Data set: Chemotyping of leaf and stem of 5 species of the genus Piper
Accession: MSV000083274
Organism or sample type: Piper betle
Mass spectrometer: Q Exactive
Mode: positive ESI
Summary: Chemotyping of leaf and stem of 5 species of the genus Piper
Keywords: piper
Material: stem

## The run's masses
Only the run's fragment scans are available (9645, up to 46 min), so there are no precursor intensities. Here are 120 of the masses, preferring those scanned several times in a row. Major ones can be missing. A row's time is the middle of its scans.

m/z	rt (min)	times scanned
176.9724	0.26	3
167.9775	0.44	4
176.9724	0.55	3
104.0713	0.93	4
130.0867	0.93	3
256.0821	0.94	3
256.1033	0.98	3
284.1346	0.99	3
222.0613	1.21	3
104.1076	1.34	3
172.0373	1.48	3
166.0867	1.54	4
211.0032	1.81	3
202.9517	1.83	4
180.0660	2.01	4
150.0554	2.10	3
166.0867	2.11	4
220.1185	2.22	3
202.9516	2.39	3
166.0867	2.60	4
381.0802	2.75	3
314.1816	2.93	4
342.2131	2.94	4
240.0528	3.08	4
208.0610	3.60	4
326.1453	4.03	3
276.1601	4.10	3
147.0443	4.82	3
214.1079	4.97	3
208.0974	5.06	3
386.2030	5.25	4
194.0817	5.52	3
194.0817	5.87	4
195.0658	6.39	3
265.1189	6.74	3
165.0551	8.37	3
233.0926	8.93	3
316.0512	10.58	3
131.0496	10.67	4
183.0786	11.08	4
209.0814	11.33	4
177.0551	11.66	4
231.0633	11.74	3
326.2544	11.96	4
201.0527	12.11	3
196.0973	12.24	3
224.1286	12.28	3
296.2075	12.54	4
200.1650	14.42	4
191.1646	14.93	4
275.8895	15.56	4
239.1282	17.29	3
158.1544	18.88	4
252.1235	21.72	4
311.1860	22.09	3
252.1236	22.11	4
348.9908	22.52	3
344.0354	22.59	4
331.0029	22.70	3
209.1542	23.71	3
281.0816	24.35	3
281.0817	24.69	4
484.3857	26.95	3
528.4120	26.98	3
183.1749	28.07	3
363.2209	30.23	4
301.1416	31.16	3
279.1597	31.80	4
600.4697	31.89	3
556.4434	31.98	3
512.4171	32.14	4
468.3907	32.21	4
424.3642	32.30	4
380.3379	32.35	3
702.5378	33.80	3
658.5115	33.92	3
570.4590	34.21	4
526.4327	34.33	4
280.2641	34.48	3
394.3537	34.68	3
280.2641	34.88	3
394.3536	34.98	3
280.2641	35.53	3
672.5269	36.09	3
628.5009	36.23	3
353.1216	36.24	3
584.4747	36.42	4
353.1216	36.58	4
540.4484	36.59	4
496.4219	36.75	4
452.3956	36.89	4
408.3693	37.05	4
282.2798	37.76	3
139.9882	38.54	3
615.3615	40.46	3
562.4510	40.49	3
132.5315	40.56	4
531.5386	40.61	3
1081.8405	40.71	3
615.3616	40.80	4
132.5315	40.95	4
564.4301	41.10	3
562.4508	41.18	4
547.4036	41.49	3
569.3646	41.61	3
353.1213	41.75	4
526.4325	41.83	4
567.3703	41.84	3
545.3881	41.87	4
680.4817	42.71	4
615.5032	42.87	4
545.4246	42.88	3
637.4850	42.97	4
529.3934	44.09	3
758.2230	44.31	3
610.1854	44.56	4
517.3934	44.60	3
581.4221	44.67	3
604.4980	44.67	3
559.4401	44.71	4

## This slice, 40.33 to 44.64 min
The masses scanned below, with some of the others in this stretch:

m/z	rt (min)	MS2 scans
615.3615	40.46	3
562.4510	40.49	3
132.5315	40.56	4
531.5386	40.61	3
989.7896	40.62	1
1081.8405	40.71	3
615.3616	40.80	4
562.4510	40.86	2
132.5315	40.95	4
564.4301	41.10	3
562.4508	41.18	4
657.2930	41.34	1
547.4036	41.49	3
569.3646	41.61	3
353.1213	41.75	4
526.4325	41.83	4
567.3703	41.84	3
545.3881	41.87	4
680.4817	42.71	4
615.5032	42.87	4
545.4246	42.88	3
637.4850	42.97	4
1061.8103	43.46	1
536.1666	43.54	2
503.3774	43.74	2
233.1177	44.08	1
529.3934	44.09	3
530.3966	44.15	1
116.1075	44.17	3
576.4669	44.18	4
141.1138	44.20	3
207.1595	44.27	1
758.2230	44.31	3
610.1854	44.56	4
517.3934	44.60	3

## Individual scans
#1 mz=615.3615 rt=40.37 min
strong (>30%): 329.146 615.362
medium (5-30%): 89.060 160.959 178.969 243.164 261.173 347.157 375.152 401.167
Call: Best ion formula, uncertain: C28H55O14+. The call may need more than this one scan.

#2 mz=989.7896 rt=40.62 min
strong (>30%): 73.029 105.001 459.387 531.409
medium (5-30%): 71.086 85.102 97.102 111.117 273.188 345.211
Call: By mass alone: 111.117 C8H15+, 97.102 C7H13+.

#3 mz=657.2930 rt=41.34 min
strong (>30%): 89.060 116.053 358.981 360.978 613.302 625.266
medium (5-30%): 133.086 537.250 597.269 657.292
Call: Ion C36H41N4O8+, likely [M+H]+ of C36H40N4O8; structure open. Class: Tetrapyrroles and derivatives. A better scan would help confirm this.
Peak formulas, by exact mass:
  657.292 precursor
  625.266 C35H37N4O7+ (CH4O lost)
  613.302 C35H41N4O6+ (CO2 lost)

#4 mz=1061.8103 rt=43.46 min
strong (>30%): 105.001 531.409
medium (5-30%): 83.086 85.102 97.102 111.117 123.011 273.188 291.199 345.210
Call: Best ion formula, uncertain: C60H117O10S2+.
Peak formulas, by exact mass:
  345.210 C18H33O4S+
  291.199 C15H31O3S+
  273.188 C15H29O2S+
  123.011 C3H7O3S+
  111.117 C8H15+
  105.001 C3H5O2S+
  97.102 C7H13+
  85.102 C6H13+
  83.086 C6H11+

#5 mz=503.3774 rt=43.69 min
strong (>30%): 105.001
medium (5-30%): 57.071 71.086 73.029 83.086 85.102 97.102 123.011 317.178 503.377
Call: Best ion formula, uncertain: C28H55O5S+. Class: Carboxylic acids and derivatives.
Peak formulas, by exact mass:
  503.377 precursor
  317.178 C16H29O4S+
  123.011 C3H7O3S+
  105.001 C3H5O2S+
  97.102 C7H13+
  85.102 C6H13+
  83.086 C6H11+
  73.029 C3H5O2+
  71.086 C5H11+
  57.071 C4H9+

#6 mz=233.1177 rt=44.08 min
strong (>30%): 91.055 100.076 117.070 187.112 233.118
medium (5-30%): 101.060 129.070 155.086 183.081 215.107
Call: Neutral formula C14H16O3 ([M+H]+); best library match Dihydrokavain, SMILES COC1=CC(=O)OC(CCc2ccccc2)C1.
Peak formulas, by exact mass:
  233.118 precursor
  215.107 C14H15O2+ (H2O lost)
  187.112 C13H15O+ (CH2O2 lost)
  183.081 C13H11O+
  155.086 C12H11+ (C2H6O3 lost)
  129.070 C10H9+
  117.070 C9H9+
  91.055 C7H7+ benzyl/tropylium

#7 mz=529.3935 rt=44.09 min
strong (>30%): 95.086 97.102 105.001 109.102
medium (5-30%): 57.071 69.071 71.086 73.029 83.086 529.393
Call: Best formula C30H56O5S as [M+H]+; not identified further.
Peak formulas, by exact mass:
  529.393 precursor
  109.102 C8H13+
  105.001 C3H5O2S+
  97.102 C7H13+
  95.086 C7H11+
  83.086 C6H11+
  73.029 C3H5O2+
  71.086 C5H11+
  69.071 C5H9+
  57.071 C4H9+

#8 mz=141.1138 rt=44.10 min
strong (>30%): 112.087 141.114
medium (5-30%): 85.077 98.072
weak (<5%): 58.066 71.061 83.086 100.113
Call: Level 2: Methenamine | C6H12N4 | [M+H]+ | C1N2CN3CN1CN(C2)C3.
Peak formulas, by exact mass:
  141.114 precursor
  112.087 C5H10N3+ (CH3N lost)
  98.072 C4H8N3+ (C2H5N lost)
  85.077 C4H9N2+ (C2H4N2 lost)
  71.061 C3H7N2+ (C3H6N2 lost)
  58.066 C3H8N+ (C3H5N3 lost)

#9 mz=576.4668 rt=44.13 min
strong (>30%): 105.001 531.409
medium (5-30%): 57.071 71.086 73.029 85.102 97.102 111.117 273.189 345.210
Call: Ion C32H66NO5S+, likely [M+NH4]+ of C32H62O5S; structure open.
Possible structures for C32H62O5S [M+NH4]+ (probability):
  CCCCCCCCCCCCCCOC(=O)CCS(=O)CCC(=O)OCCCCCCCCCCCC (in silico) 20%
  other 80%
Peak formulas, by exact mass:
  531.409 C30H59O5S+ (C2H7N lost)
  273.189 C15H29O2S+
  111.117 C8H15+
  105.001 C3H5O2S+
  97.102 C7H13+
  85.102 C6H13+
  73.029 C3H5O2+
  71.086 C5H11+
  57.071 C4H9+

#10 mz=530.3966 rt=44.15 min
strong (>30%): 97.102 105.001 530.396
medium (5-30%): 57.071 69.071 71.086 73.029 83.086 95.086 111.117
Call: By mass alone: 111.117 C8H15+, 97.102 C7H13+, 95.086 C7H11+.

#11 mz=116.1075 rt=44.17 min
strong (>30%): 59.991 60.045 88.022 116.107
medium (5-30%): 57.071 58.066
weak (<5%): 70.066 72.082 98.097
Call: Ion formula C6H14NO+; adduct and structure open.

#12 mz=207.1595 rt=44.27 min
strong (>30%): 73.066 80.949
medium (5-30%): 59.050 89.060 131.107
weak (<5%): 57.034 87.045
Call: Ion C10H23O4+, likely [M+H]+ of C10H22O4; structure open. Class: Organooxygen compounds.
Possible structures for C10H22O4 [M+H]+ (probability):
  COCC(C)OCC(C)OCC(C)O 23%
  3-[3-(3-methoxypropoxy)propoxy]propan-1-ol, COCCCOCCCOCCCO 5%
  1-[1-(2-methoxypropoxy)propan-2-yloxy]propan-2-ol, COC(C)COCC(C)OCC(C)O 3%
  other 69%
Peak formulas, by exact mass:
  131.107 C7H15O2+ (C3H8O2 lost)
  89.060 C4H9O2+
  87.045 C4H7O2+
  73.066 C4H9O+
  59.050 C3H7O+

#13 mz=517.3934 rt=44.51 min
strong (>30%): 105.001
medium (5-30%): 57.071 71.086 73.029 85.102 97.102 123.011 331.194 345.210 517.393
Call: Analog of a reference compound (CCCCCCCCCCCCOC(=O)CCSCCC(=O)OCCCCCCC(O)CCCCC); mass difference -14.0157, -CH2. Formula C29H56O5S, [M+H]+. Treat the relationship as a lead only.
Peak formulas, by exact mass:
  517.393 precursor
  345.210 C18H33O4S+
  331.194 C17H31O4S+
  123.011 C3H7O3S+
  105.001 C3H5O2S+
  97.102 C7H13+
  85.102 C6H13+
  73.029 C3H5O2+
  71.086 C5H11+
  57.071 C4H9+

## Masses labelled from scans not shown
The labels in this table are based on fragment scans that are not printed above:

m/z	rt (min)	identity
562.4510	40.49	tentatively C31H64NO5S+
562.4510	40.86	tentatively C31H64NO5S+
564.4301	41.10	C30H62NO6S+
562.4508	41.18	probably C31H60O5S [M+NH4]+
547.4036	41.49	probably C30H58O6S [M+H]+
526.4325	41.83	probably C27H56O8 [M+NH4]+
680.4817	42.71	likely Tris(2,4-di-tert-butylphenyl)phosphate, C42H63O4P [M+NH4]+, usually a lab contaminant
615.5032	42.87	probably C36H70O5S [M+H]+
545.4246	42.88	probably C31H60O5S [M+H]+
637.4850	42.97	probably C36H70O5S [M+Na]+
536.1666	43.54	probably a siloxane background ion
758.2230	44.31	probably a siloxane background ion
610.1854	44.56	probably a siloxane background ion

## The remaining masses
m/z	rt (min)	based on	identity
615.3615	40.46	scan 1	tentatively C28H55O14+
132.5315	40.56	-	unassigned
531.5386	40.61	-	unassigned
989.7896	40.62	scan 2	unassigned
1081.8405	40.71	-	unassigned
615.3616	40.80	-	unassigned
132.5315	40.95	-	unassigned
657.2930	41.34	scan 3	probably C36H40N4O8 [M+H]+
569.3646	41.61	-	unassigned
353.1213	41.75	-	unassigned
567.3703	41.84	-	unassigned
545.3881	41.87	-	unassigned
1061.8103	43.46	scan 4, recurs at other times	tentatively C60H117O10S2+ (perhaps background, or a peak's tail)
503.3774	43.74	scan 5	tentatively C28H55O5S+
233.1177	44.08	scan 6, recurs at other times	putatively Dihydrokavain, C14H16O3 [M+H]+ (perhaps background, or a peak's tail)
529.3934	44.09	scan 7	probably C30H56O5S [M+H]+
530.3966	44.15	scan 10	unassigned
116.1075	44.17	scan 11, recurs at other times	probably C6H14NO+ (perhaps background, or a peak's tail)
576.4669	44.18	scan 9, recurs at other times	probably C32H62O5S [M+NH4]+ (perhaps background, or a peak's tail)
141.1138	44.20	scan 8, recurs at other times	putatively Methenamine, C6H12N4 [M+H]+, usually a lab contaminant (perhaps background, or a peak's tail)
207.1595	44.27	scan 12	probably C10H22O4 [M+H]+
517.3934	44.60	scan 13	probably C29H56O5S [M+H]+